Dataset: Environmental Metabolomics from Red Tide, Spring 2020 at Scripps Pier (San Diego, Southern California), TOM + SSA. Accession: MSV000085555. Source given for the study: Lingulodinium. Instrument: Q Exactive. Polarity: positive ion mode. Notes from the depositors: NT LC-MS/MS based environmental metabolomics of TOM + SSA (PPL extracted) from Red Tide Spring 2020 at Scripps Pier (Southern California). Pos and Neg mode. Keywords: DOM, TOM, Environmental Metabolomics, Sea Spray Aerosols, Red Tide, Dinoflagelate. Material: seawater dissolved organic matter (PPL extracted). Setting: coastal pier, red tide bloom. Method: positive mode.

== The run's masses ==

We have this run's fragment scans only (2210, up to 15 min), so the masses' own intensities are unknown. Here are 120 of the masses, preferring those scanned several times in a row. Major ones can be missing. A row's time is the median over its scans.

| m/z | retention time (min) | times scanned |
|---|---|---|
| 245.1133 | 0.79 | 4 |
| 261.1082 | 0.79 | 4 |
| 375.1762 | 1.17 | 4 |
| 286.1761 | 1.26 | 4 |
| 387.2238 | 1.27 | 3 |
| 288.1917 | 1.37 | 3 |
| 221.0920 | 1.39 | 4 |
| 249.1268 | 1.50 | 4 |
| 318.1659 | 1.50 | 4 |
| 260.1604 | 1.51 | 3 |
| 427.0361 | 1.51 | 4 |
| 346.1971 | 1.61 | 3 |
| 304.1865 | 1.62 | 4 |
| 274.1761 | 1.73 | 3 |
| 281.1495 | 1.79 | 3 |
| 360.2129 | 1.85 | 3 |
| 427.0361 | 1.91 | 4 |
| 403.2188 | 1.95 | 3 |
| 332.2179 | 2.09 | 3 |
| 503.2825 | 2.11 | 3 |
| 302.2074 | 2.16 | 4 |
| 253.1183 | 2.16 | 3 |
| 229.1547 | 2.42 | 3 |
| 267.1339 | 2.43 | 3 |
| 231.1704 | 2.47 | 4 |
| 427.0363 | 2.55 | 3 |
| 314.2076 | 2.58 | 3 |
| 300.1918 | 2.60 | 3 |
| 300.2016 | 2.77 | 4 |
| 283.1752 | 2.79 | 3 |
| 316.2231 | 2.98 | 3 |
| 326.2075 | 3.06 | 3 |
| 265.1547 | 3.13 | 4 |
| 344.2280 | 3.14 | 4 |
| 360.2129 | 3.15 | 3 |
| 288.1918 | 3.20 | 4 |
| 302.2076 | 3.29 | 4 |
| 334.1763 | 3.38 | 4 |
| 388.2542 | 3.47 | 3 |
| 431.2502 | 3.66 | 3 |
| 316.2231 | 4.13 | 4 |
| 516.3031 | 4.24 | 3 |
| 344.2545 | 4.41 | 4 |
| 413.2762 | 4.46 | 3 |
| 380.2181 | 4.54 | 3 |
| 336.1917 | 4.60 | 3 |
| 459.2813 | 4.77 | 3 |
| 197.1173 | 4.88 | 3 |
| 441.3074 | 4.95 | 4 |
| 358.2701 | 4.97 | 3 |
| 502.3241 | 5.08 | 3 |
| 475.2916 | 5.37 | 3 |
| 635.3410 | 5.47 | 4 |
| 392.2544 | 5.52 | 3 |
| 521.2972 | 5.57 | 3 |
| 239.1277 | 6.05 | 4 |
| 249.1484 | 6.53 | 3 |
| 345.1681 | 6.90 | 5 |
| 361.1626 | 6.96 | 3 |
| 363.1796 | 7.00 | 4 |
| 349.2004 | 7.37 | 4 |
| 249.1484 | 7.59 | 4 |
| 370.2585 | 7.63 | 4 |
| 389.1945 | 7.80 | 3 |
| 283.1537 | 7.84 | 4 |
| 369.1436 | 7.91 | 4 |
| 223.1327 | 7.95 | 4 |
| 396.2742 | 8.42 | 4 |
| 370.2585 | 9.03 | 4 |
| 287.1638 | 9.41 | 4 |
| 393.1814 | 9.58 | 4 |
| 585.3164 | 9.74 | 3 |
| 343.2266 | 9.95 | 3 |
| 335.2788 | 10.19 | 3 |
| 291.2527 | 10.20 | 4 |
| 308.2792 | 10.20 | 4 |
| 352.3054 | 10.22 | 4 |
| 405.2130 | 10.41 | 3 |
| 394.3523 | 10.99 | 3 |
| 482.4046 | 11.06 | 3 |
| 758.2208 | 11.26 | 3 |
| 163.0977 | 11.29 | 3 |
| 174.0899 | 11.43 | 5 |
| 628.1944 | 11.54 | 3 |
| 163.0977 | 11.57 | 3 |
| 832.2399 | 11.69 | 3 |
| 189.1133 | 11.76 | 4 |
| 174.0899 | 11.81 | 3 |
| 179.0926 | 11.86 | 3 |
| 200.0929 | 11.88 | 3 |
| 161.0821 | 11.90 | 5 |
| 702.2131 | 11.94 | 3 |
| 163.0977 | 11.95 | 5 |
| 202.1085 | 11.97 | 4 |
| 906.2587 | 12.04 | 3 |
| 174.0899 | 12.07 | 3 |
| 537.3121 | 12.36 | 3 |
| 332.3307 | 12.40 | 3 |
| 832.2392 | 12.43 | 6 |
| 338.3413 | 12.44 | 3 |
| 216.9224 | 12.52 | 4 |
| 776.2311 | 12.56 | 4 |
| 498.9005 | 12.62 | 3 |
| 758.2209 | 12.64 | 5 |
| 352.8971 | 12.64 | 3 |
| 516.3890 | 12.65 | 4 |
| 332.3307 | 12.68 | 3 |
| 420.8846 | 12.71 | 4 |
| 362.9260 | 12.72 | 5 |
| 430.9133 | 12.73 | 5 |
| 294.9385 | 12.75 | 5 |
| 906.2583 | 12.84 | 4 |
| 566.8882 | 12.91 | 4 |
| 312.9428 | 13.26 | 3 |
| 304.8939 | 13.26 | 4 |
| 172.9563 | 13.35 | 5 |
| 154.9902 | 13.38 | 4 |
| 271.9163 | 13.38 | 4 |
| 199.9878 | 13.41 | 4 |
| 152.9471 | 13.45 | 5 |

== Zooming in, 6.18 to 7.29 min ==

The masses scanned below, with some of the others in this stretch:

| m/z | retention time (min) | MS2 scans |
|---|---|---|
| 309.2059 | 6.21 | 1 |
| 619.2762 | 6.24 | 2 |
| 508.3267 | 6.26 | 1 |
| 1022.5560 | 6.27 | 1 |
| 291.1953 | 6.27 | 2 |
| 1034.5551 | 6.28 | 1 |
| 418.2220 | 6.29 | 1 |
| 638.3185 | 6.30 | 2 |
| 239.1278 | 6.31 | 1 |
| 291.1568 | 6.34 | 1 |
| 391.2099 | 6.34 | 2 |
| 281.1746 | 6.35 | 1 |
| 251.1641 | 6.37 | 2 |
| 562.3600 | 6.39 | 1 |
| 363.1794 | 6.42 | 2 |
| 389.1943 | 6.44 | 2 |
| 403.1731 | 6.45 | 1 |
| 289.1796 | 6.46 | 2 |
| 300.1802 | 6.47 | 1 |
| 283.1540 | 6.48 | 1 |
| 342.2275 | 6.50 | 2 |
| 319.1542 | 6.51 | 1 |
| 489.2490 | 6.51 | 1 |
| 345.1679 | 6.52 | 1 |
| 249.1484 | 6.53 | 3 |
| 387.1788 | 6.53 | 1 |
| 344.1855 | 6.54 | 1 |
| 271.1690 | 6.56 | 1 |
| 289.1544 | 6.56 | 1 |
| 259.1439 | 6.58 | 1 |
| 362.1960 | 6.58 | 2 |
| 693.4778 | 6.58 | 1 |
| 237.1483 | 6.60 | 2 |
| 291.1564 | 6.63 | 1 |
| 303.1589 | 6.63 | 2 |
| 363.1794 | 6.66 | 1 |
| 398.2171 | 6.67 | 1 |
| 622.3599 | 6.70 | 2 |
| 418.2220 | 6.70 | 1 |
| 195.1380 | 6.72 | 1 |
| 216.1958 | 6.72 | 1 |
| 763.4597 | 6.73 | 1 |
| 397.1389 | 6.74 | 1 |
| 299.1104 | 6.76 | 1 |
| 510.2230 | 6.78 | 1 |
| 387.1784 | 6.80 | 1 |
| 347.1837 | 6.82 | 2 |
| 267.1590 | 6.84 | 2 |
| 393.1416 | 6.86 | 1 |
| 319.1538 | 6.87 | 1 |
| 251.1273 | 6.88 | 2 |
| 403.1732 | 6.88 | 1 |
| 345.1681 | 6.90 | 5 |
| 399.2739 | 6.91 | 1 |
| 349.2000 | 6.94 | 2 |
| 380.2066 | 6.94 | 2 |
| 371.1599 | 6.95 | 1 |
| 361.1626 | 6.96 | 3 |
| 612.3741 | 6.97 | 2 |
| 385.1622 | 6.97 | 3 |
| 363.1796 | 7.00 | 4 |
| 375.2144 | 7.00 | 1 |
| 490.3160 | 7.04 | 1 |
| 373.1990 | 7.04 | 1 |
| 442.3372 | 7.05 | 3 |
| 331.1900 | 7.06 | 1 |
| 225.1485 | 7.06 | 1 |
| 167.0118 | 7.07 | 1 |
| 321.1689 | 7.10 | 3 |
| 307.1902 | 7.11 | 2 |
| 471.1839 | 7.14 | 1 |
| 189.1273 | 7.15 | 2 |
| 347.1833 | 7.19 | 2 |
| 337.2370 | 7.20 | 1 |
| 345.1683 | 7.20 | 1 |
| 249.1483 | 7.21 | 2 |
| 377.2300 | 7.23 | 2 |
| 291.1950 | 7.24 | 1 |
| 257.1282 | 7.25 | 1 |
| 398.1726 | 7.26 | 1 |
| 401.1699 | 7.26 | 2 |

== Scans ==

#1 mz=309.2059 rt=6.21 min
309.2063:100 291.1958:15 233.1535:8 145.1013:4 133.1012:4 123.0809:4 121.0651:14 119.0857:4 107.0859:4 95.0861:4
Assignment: Ion formula C18H29O4+; adduct and structure open.
Annotated peaks: 309.2063 C18H29O4+ (precursor); 291.1958 C18H27O3+ (H2O lost); 233.1535 C15H21O2+ (C3H8O2 lost); 145.1013 C11H13+; 133.1012 C10H13+; 123.0809 C8H11O+; 121.0651 C8H9O+; 119.0857 C9H11+; 107.0859 C8H11+; 95.0861 C7H11+

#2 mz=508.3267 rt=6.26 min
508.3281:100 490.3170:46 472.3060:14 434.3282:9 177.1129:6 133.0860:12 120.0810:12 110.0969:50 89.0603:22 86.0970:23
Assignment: Ion formula C28H46NO7+; adduct and structure open.
Annotated peaks: 508.3281 C28H46NO7+ (precursor); 490.3170 C28H44NO6+ (H2O lost); 472.3060 C28H42NO5+ (2 H2O lost); 434.3282 C26H44NO4+ (C2H2O3 lost); 120.0810 C8H10N+; 110.0969 C7H12N+; 86.0970 C5H12N+

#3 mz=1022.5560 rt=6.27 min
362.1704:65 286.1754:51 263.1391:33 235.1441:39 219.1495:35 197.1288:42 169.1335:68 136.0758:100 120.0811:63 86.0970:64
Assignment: By mass alone: 136.0758 C8H10NO+, 120.0811 C8H10N+, 86.0970 C5H12N+. Commonly read as 136.0758 (tyrosine immonium), 120.0811 (phenylalanine immonium), 86.0970 (leucine or isoleucine immonium), though other structures fit. No formula scored well. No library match.

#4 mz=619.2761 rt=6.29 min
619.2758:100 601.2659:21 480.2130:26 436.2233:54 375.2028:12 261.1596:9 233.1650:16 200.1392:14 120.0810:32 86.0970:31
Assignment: Ion C33H39N4O8+, likely [M+H]+ of C33H38N4O8; structure open. Likely class: Tetrapyrroles and derivatives.
Annotated peaks: 619.2758 C33H39N4O8+ (precursor); 601.2659 C33H37N4O7+ (H2O lost); 480.2130 C26H30N3O6+; 436.2233 C25H30N3O4+; 261.1596 C15H21N2O2+; 233.1650 C14H21N2O+; 200.1392 C9H18N3O2+; 120.0810 C8H10N+; 86.0970 C5H12N+

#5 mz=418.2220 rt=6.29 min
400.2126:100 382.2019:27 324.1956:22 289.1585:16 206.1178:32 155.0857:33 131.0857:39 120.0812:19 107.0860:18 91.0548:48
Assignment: Ion formula C23H32NO6+; adduct and structure open.
Annotated peaks: 400.2126 C23H30NO5+ (H2O lost); 382.2019 C23H28NO4+ (2 H2O lost); 324.1956 C21H26NO2+ (C2H6O4 lost); 289.1585 C21H21O+; 206.1178 C12H16NO2+; 155.0857 C12H11+; 131.0857 C10H11+; 120.0812 C8H10N+; 107.0860 C8H11+; 91.0548 C7H7+

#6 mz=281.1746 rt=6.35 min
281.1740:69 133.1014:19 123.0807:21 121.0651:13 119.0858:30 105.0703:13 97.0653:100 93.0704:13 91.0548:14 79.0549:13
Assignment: Ion C16H25O4+, likely [M+H]+ of C16H24O4; structure open.
Annotated peaks: 281.1740 C16H25O4+ (precursor); 133.1014 C10H13+; 123.0807 C8H11O+; 121.0651 C8H9O+; 119.0858 C9H11+; 105.0703 C8H9+; 97.0653 C6H9O+; 93.0704 C7H9+; 91.0548 C7H7+; 79.0549 C6H7+
Candidates for C16H24O4 [M+H]+, with the chance of each: CC1CCCC=CC2CC(O)CC2C(O)C=CC(=O)O1, p=10%; C=C1C(C)OC2OC3(C)CCC4C(C)CCC1C24OO3, p=10%; CC1CCC2C(C)C(=O)CC3OC4(C)CCC1C32OO4, p=5%; something else, p=75%

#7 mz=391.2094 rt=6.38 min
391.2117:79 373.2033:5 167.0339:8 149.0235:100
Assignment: Best formula C22H30O6 as [M+H]+; not identified further.
Annotated peaks: 391.2117 C22H31O6+ (precursor); 373.2033 C22H29O5+ (H2O lost); 167.0339 C8H7O4+; 149.0235 C8H5O3+

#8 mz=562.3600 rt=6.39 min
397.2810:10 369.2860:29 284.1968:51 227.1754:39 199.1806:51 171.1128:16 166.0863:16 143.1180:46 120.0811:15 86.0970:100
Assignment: Ion C29H48N5O6+, likely [M+H]+ of C29H47N5O6; structure open. Likely class: Polypeptides.
Annotated peaks: 397.2810 C20H37N4O4+; 369.2860 C19H37N4O3+; 284.1968 C14H26N3O3+; 227.1754 C12H23N2O2+; 199.1806 C11H23N2O+; 171.1128 C8H15N2O2+; 166.0863 C9H12NO2+; 143.1180 C7H15N2O+; 120.0811 C8H10N+; 86.0970 C5H12N+
Candidates for C29H47N5O6 [M+H]+, with the chance of each: CC(C)CC(N)C(=O)NC(CC(C)C)C(=O)NCC(=O)NC(CC(C)C)C(=O)NC(Cc1ccccc1)C(=O)O (in silico), p=8%; CCC(C)C(N)C(=O)NC(CC(C)C)C(=O)NCC(=O)NC(CC(C)C)C(=O)NC(Cc1ccccc1)C(=O)O (in silico), p=3%; something else, p=89%

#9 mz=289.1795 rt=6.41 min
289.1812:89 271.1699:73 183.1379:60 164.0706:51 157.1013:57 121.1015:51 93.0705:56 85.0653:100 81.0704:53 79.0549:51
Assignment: Ion formula C18H25O3+; adduct and structure open.
Annotated peaks: 289.1812 C18H25O3+ (precursor); 271.1699 C18H23O2+ (H2O lost); 183.1379 C11H19O2+; 157.1013 C12H13+; 121.1015 C9H13+; 93.0705 C7H9+; 85.0653 C5H9O+; 81.0704 C6H9+; 79.0549 C6H7+

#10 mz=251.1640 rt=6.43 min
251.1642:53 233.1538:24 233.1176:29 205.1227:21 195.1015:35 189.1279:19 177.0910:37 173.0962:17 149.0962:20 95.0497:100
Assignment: Ion C15H23O3+, likely [M+H]+ of C15H22O3; structure open.
Annotated peaks: 251.1642 C15H23O3+ (precursor); 233.1538 C15H21O2+ (H2O lost); 205.1227 C13H17O2+ (C2H6O lost); 195.1015 C11H15O3+ (C4H8 lost); 189.1279 C13H17O+ (C2H6O2 lost); 177.0910 C11H13O2+ (C4H10O lost); 173.0962 C12H13O+; 149.0962 C10H13O+; 95.0497 C6H7O+

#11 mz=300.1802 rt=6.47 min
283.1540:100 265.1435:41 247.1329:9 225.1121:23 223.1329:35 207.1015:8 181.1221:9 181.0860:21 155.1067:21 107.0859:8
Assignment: Ion C15H26NO5+, likely [M+NH4]+ of C15H22O5; structure open.
Annotated peaks: 283.1540 C15H23O5+ (NH3 lost); 265.1435 C15H21O4+ (H2O + NH3 lost); 247.1329 C15H19O3+ (2 H2O + NH3 lost); 225.1121 C12H17O4+ (C3H9NO lost); 223.1329 C13H19O3+ (C2H7NO2 lost); 207.1015 C12H15O3+; 181.1221 C11H17O2+; 181.0860 C10H13O3+; 155.1067 C9H15O2+; 107.0859 C8H11+

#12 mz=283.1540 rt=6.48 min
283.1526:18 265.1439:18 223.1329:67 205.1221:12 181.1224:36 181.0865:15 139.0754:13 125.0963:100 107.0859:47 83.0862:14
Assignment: Comes out with scan 11, and the two masses fit one molecule, C15H22O5, as [M+NH4]+ there and [M+H]+ here. The ion is then C15H23O5+.
Annotated peaks: 283.1526 C15H23O5+ (precursor); 265.1439 C15H21O4+ (H2O lost); 223.1329 C13H19O3+ (C2H4O2 lost); 205.1221 C13H17O2+ (C2H6O3 lost); 181.1224 C11H17O2+; 181.0865 C10H13O3+; 139.0754 C8H11O2+; 125.0963 C8H13O+; 107.0859 C8H11+; 83.0862 C6H11+

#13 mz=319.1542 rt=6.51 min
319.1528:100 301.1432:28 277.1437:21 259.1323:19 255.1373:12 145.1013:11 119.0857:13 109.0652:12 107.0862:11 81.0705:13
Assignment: Ion formula C18H23O5+; adduct and structure open.
Annotated peaks: 319.1528 C18H23O5+ (precursor); 301.1432 C18H21O4+ (H2O lost); 277.1437 C16H21O4+ (C2H2O lost); 259.1323 C16H19O3+ (C2H4O2 lost); 255.1373 C17H19O2+ (CH2O2 + H2O lost); 145.1013 C11H13+; 119.0857 C9H11+; 109.0652 C7H9O+; 107.0862 C8H11+; 81.0705 C6H9+
Candidates for C18H22O5 [M+H]+, with the chance of each: Laurycolactone A, CC1=CC(=O)C2(C)C1CC(=O)C1(C)C3C(=O)OC(C3C)C(O)C21, p=12%; 3-hydroxy-5,17-dioxo-4,5-secoestra-2,10-diene-3-oic acid, CC12CCC3C(=CC=C(O)C(=O)O)C(=O)CCC3C1CCC2=O, p=3%; something else, p=85%

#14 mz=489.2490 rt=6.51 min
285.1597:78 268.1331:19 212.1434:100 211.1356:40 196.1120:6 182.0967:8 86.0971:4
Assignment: Candidate ion formulas, none certain: C28H33N4O4+ 0.46. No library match.

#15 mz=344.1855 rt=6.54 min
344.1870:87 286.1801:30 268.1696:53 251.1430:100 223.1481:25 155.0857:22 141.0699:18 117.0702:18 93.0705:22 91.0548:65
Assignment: Ion formula C20H26NO4+; adduct and structure open.
Annotated peaks: 344.1870 C20H26NO4+ (precursor); 286.1801 C18H24NO2+ (C2H2O2 lost); 268.1696 C18H22NO+ (C2H4O3 lost); 251.1430 C18H19O+ (C2H7NO3 lost); 223.1481 C17H19+; 155.0857 C12H11+; 141.0699 C11H9+; 117.0702 C9H9+; 93.0705 C7H9+; 91.0548 C7H7+

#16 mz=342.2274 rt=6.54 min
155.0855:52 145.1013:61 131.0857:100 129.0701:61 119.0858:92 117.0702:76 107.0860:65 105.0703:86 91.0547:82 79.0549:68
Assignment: Ion C18H32NO5+, likely [M+NH4]+ of C18H28O5; structure open.
Annotated peaks: 155.0855 C12H11+; 145.1013 C11H13+; 131.0857 C10H11+; 129.0701 C10H9+; 119.0858 C9H11+; 117.0702 C9H9+; 107.0860 C8H11+; 105.0703 C8H9+; 91.0547 C7H7+; 79.0549 C6H7+

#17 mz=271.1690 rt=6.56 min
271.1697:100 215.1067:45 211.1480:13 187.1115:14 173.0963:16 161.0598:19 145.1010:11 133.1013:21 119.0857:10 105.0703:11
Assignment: Ion formula C18H23O2+; adduct and structure open.
Annotated peaks: 271.1697 C18H23O2+ (precursor); 215.1067 C14H15O2+ (C4H8 lost); 211.1480 C16H19+ (C2H4O2 lost); 187.1115 C13H15O+ (C5H8O lost); 173.0963 C12H13O+ (C6H10O lost); 161.0598 C10H9O2+; 145.1010 C11H13+; 133.1013 C10H13+; 119.0857 C9H11+; 105.0703 C8H9+

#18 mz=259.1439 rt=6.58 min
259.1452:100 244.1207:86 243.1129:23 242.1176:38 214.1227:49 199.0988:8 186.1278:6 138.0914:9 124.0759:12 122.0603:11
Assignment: Ion C15H19N2O2+, likely [M+H]+ of C15H18N2O2; structure open.
Annotated peaks: 259.1452 C15H19N2O2+ (precursor); 244.1207 C14H16N2O2+•; 243.1129 C14H15N2O2+ (CH4 lost); 242.1176 C15H16NO2+ (NH3 lost); 214.1227 C14H16NO+ (CH3NO lost); 186.1278 C13H16N+ (C2H3NO2 lost); 138.0914 C8H12NO+; 124.0759 C7H10NO+; 122.0603 C7H8NO+

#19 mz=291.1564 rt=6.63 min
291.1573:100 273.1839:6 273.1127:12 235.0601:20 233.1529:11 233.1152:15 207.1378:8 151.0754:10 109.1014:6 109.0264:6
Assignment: Ion C15H24NaO4+, likely [M+Na]+ of C15H24O4; structure open. This scan alone may not settle the call.
Annotated peaks: 291.1573 C15H24NaO4+ (precursor); 233.1529 C15H21O2+; 233.1152 C12H18NaO3+ (C3H6O lost); 207.1378 C13H19O2+ (C2H5NaO2 lost); 151.0754 C9H11O2+; 109.1014 C8H13+; 109.0264 C4H6NaO2+

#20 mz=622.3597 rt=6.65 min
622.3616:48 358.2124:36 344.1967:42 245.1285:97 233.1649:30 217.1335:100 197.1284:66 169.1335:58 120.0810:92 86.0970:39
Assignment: Ion C34H48N5O6+, likely [M+H]+ of C34H47N5O6; structure open. Likely class: Polypeptides.
Annotated peaks: 622.3616 C34H48N5O6+ (precursor); 358.2124 C20H28N3O3+; 344.1967 C19H26N3O3+; 245.1285 C14H17N2O2+; 233.1649 C14H21N2O+; 217.1335 C13H17N2O+; 197.1284 C10H17N2O2+; 169.1335 C9H17N2O+; 120.0810 C8H10N+; 86.0970 C5H12N+

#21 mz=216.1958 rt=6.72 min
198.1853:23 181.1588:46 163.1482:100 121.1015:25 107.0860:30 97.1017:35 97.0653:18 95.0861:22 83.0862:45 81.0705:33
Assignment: Ion formula C12H26NO2+; adduct and structure open.
Annotated peaks: 198.1853 C12H24NO+ (H2O lost); 181.1588 C12H21O+ (H2O + NH3 lost); 163.1482 C12H19+ (2 H2O + NH3 lost); 121.1015 C9H13+; 107.0860 C8H11+; 97.1017 C7H13+; 97.0653 C6H9O+; 95.0861 C7H11+; 83.0862 C6H11+; 81.0705 C6H9+

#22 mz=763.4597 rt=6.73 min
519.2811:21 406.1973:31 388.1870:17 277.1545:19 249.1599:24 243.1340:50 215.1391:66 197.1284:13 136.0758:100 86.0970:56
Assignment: Ion C38H63N6O10+, likely [M+H]+ of C38H62N6O10; structure open. Likely class: Carboxylic acids and derivatives.
Annotated peaks: 519.2811 C26H39N4O7+; 406.1973 C20H28N3O6+; 388.1870 C20H26N3O5+; 277.1545 C15H21N2O3+; 249.1599 C14H21N2O2+; 243.1340 C11H19N2O4+; 215.1391 C10H19N2O3+; 197.1284 C10H17N2O2+; 136.0758 C8H10NO+; 86.0970 C5H12N+

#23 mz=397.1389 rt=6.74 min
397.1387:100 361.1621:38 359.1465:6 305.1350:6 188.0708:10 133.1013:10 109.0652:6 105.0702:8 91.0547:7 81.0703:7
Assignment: Tentative composition C18H27ClNaO6+.
Annotated peaks: 397.1387 C18H27ClNaO6+ (precursor); 361.1621 C18H26NaO6+ (HCl lost); 305.1350 C15H22NaO5+ (C3H5ClO lost); 133.1013 C10H13+; 109.0652 C7H9O+; 105.0702 C8H9+; 91.0547 C7H7+; 81.0703 C6H9+

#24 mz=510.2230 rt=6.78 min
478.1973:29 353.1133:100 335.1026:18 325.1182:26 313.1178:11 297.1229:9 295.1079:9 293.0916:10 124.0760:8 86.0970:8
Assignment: Neutral losses: CH4O to 478.1973. By mass alone: 124.0760 C7H10NO+, 86.0970 C5H12N+. Candidate ion formulas, none certain: C27H32N3O7+ 0.30. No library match.

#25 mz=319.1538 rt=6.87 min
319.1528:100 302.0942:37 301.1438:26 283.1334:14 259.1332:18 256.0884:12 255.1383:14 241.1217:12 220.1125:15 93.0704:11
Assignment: Ion formula C18H23O5+; adduct and structure open.
Annotated peaks: 319.1528 C18H23O5+ (precursor); 301.1438 C18H21O4+ (H2O lost); 283.1334 C18H19O3+ (2 H2O lost); 259.1332 C16H19O3+ (C2H4O2 lost); 255.1383 C17H19O2+ (CH2O2 + H2O lost); 241.1217 C16H17O2+ (C2H6O3 lost); 93.0704 C7H9+

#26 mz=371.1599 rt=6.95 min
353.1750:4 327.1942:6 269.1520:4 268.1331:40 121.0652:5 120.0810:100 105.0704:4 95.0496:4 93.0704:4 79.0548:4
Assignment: Ion C20H23N2O5+, likely [M+H]+ of C20H22N2O5; structure open.
Annotated peaks: 268.1331 C17H18NO2+; 121.0652 C8H9O+; 120.0810 C8H10N+

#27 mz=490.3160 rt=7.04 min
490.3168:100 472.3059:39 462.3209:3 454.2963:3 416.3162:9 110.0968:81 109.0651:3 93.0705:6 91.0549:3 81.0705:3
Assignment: Ion formula C28H44NO6+; adduct and structure open.
Annotated peaks: 490.3168 C28H44NO6+ (precursor); 472.3059 C28H42NO5+ (H2O lost); 416.3162 C26H42NO3+ (C2H2O3 lost); 110.0968 C7H12N+; 93.0705 C7H9+

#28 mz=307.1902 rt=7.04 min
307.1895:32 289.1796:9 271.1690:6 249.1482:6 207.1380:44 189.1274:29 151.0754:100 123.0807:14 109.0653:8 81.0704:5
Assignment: Ion formula C18H27O4+; adduct and structure open.
Annotated peaks: 307.1895 C18H27O4+ (precursor); 289.1796 C18H25O3+ (H2O lost); 271.1690 C18H23O2+ (2 H2O lost); 249.1482 C15H21O3+ (C3H6O lost); 207.1380 C13H19O2+; 189.1274 C13H17O+; 151.0754 C9H11O2+; 123.0807 C8H11O+; 109.0653 C7H9O+; 81.0704 C6H9+

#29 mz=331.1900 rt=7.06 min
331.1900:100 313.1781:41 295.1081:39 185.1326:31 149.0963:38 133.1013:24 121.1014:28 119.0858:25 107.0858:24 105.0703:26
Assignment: Ion formula C20H27O4+; adduct and structure open.
Annotated peaks: 331.1900 C20H27O4+ (precursor); 185.1326 C14H17+; 149.0963 C10H13O+; 133.1013 C10H13+; 121.1014 C9H13+; 119.0858 C9H11+; 107.0858 C8H11+; 105.0703 C8H9+

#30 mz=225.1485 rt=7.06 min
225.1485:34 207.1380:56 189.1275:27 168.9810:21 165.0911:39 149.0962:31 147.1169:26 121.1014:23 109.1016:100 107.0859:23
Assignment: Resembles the [M+H]+ spectrum of 7-methylidene-10-oxo-4-propan-2-ylundec-5-enoic acid (C=C(C=CC(CCC(=O)O)C(C)C)CCC(C)=O, m/z 253.1798); the precursor differs by -C2H4. Likely C13H20O3, observed as [M+H]+. The scaffold is a hypothesis.
Annotated peaks: 225.1485 C13H21O3+ (precursor); 207.1380 C13H19O2+ (H2O lost); 189.1275 C13H17O+ (2 H2O lost); 165.0911 C10H13O2+ (C3H8O lost); 149.0962 C10H13O+ (C3H8O2 lost); 147.1169 C11H15+ (C2H6O3 lost); 121.1014 C9H13+; 109.1016 C8H13+; 107.0859 C8H11+

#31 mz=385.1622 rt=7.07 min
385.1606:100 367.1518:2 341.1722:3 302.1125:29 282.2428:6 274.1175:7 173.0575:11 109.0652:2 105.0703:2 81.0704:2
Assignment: Ion C20H26NaO6+, likely [M+Na]+ of C20H26O6; structure open. This scan alone may not settle the call.
Annotated peaks: 385.1606 C20H26NaO6+ (precursor); 367.1518 C20H24NaO5+ (H2O lost); 341.1722 C19H26NaO4+ (CO2 lost); 302.1125 C15H19NaO5+•; 274.1175 C14H19NaO4+•; 173.0575 C9H10NaO2+; 109.0652 C7H9O+; 105.0703 C8H9+; 81.0704 C6H9+

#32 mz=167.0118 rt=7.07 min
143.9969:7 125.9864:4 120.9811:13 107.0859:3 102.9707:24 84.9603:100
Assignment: Reads as inorganic or metal-containing ion.

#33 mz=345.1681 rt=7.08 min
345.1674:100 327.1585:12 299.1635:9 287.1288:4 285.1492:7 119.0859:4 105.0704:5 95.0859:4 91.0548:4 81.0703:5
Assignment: Tentative composition C18H26NaO5+.
Annotated peaks: 345.1674 C18H26NaO5+ (precursor); 327.1585 C18H24NaO4+ (H2O lost); 299.1635 C17H24NaO3+ (CH2O2 lost); 285.1492 C18H21O3+; 119.0859 C9H11+; 105.0704 C8H9+; 95.0859 C7H11+; 91.0548 C7H7+; 81.0703 C6H9+

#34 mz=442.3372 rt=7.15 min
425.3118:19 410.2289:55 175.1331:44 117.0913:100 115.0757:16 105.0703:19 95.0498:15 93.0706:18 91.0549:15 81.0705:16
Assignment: [M+NH4]+ of C21H44O8; best candidate, uncertain: PPG (7), CC(O)COC(C)COC(C)COC(C)COC(C)COC(C)COC(C)CO. Likely class: Organooxygen compounds.
Annotated peaks: 425.3118 C21H45O8+ (NH3 lost); 175.1331 C9H19O3+; 117.0913 C6H13O2+; 115.0757 C6H11O2+; 105.0703 C8H9+; 95.0498 C6H7O+; 93.0706 C7H9+; 91.0549 C7H7+; 81.0705 C6H9+
Candidates for C21H44O8 [M+NH4]+, with the chance of each: PPG (7), CC(O)COC(C)COC(C)COC(C)COC(C)COC(C)COC(C)CO, p=52%; CC(O)COCC(C)OCC(C)OCC(C)OCC(C)OCC(C)OCC(C)O, p=3%; something else, p=45%

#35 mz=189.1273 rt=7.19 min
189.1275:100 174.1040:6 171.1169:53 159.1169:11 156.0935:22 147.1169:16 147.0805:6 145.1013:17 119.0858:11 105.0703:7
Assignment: Comes out with scan 30, and together they fit one molecule, C13H20O3, as [M+H]+ there and [M+H-2H2O]+ here. The ion is then C13H17O+.
Annotated peaks: 189.1275 C13H17O+ (precursor); 174.1040 C12H14O+•; 171.1169 C13H15+ (H2O lost); 159.1169 C12H15+ (CH2O lost); 156.0935 C12H12+•; 147.1169 C11H15+ (C2H2O lost); 147.0805 C10H11O+ (C3H6 lost); 145.1013 C11H13+ (C2H4O lost); 119.0858 C9H11+ (C4H6O lost); 105.0703 C8H9+ (C5H8O lost)

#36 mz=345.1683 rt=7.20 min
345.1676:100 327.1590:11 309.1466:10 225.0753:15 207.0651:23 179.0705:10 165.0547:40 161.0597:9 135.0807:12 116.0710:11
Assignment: Neutral losses: H2O to 327.1590. By mass alone: 135.0807 C9H11O+, 116.0710 C5H10NO2+. No formula scored well. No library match.

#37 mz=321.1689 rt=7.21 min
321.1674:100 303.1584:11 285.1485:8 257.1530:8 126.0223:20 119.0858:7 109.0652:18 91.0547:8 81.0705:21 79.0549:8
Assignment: Neutral losses: H2O to 303.1584, 2 H2O to 285.1485, CH2O2 + H2O to 257.1530. By mass alone: 119.0858 C9H11+, 109.0652 C7H9O+, 91.0547 C7H7+, 81.0705 C6H9+, 79.0549 C6H7+. Commonly read as 91.0547 (benzyl or tropylium), though other structures fit. No formula scored well. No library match.

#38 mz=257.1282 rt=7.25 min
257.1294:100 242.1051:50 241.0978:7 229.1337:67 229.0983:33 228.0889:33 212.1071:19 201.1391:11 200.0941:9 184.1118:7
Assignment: Ion formula C15H17N2O2+; adduct and structure open.
Annotated peaks: 257.1294 C15H17N2O2+ (precursor); 242.1051 C14H14N2O2+•; 241.0978 C14H13N2O2+ (CH4 lost); 229.1337 C14H17N2O+ (CO lost); 229.0983 C13H13N2O2+ (C2H4 lost); 228.0889 C13H12N2O2+•; 212.1071 C14H14NO+ (CH3NO lost); 201.1391 C13H17N2+ (C2O2 lost); 200.0941 C12H12N2O+•; 184.1118 C13H14N+ (C2H3NO2 lost)

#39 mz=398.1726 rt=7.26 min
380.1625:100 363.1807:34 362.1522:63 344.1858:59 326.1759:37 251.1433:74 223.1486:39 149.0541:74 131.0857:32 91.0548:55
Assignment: Ion C20H29ClNO5+, likely [M+H]+ of C20H28ClNO5; structure open.
Annotated peaks: 380.1625 C20H27ClNO4+ (H2O lost); 362.1522 C20H25ClNO3+ (2 H2O lost); 344.1858 C20H26NO4+; 326.1759 C20H24NO3+; 251.1433 C18H19O+; 223.1486 C17H19+; 131.0857 C10H11+; 91.0548 C7H7+

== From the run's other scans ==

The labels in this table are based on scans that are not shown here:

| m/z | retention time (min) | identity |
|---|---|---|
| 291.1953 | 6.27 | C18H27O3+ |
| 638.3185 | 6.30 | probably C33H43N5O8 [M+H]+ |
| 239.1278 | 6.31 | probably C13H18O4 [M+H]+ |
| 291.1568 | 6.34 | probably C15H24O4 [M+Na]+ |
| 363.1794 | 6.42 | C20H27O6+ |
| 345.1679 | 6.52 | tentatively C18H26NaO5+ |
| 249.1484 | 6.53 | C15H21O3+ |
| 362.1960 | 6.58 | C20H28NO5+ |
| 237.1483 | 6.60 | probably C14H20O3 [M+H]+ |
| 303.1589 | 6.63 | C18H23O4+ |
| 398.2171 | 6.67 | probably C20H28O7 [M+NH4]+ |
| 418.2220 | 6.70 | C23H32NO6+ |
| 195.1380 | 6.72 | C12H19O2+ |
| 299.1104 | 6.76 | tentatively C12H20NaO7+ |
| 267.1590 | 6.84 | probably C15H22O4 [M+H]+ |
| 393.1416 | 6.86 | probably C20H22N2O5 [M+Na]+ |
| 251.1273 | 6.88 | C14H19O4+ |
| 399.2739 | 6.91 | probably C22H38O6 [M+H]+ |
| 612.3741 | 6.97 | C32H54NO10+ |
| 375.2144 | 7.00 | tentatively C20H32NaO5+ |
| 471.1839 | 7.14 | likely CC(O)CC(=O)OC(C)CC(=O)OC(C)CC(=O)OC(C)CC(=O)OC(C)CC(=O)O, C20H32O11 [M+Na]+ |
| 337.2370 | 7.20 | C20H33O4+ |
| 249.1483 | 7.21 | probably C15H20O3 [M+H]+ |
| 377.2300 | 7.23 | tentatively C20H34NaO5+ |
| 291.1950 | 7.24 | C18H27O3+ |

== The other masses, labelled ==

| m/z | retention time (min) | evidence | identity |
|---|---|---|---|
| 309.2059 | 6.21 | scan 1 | C18H29O4+ |
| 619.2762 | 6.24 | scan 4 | probably C33H38N4O8 [M+H]+ |
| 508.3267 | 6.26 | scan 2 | C28H46NO7+ |
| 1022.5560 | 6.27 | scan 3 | unlabelled |
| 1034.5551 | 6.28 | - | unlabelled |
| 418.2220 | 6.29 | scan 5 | C23H32NO6+ |
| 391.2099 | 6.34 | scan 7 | probably C22H30O6 [M+H]+ |
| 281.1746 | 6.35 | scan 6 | probably C16H24O4 [M+H]+ |
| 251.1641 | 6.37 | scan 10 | probably C15H22O3 [M+H]+ |
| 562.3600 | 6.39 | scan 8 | probably C29H47N5O6 [M+H]+ |
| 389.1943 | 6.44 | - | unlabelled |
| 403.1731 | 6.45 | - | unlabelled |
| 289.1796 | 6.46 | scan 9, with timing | probably [M+H-2H2O]+ of the molecule that gives 342.2275 (C18H28O5) |
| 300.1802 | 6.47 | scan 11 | probably C15H22O5 [M+NH4]+ |
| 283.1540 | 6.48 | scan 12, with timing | probably [M+H]+ of the molecule that gives 300.1802 (C15H22O5) |
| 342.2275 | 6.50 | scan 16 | probably C18H28O5 [M+NH4]+ |
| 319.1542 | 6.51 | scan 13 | C18H23O5+ |
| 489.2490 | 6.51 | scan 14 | unlabelled |
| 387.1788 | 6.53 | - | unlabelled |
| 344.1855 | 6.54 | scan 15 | C20H26NO4+ |
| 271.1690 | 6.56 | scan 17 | C18H23O2+ |
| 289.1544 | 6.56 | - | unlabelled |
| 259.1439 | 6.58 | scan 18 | probably C15H18N2O2 [M+H]+ |
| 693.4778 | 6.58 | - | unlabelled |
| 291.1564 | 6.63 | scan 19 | probably C15H24O4 [M+Na]+ |
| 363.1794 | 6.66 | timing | probably [M+H-H2O]+ of the molecule that gives 398.2171 (C20H28O7) |
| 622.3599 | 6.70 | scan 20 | probably C34H47N5O6 [M+H]+ |
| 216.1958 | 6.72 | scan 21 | C12H26NO2+ |
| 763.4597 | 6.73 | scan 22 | probably C38H62N6O10 [M+H]+ |
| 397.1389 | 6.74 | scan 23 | tentatively C18H27ClNaO6+ |
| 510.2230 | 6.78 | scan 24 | unlabelled |
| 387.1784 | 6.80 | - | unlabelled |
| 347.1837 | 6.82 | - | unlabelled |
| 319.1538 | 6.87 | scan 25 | C18H23O5+ |
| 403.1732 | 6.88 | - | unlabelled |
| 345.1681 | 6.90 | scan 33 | tentatively C18H26NaO5+ |
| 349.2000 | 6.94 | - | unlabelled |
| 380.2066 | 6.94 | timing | probably [M+NH4]+ of the molecule that gives 385.1622 (C20H26O6) |
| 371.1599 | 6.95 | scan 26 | probably C20H22N2O5 [M+H]+ |
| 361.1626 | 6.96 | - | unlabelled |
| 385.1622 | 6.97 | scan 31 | probably C20H26O6 [M+Na]+ |
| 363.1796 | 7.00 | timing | probably [M+H]+ of the molecule that gives 385.1622 (C20H26O6) |
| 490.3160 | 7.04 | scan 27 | C28H44NO6+ |
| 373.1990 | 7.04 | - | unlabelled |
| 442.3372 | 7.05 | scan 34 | tentatively PPG (7), C21H44O8 [M+NH4]+, usually a lab contaminant |
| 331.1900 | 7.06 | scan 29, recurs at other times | C20H27O4+ (perhaps background, or a peak's tail) |
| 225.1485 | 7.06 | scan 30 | probably C13H20O3 [M+H]+ |
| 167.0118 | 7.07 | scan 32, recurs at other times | probably an inorganic or metal-containing ion (perhaps background, or a peak's tail) |
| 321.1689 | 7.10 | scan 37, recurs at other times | unlabelled (perhaps background, or a peak's tail) |
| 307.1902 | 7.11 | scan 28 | C18H27O4+ |
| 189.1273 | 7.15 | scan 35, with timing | probably [M+H-2H2O]+ of the molecule that gives 225.1485 (C13H20O3) |
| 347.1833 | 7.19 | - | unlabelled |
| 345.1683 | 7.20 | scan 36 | unlabelled |
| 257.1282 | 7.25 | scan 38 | C15H17N2O2+ |
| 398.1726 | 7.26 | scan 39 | probably C20H28ClNO5 [M+H]+ |
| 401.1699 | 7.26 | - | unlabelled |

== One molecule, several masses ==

- At 6.47 min, 2 masses probably come from one molecule, C15H22O5: 300.1802 [M+NH4]+ and 283.1540 [M+H]+.
- At 6.50 min, 2 masses probably come from one molecule, C18H28O5: 342.2275 [M+NH4]+ and 289.1796 [M+H-2H2O]+.
- At 6.67 min, 2 masses probably come from one molecule, C20H28O7: 398.2171 [M+NH4]+ and 363.1794 [M+H-H2O]+.
- At 6.97 min, 3 masses probably come from one molecule, C20H26O6: 385.1622 [M+Na]+, 363.1796 [M+H]+ and 380.2066 [M+NH4]+.
- At 7.06 min, 2 masses probably come from one molecule, C13H20O3: 225.1485 [M+H]+ and 189.1273 [M+H-2H2O]+.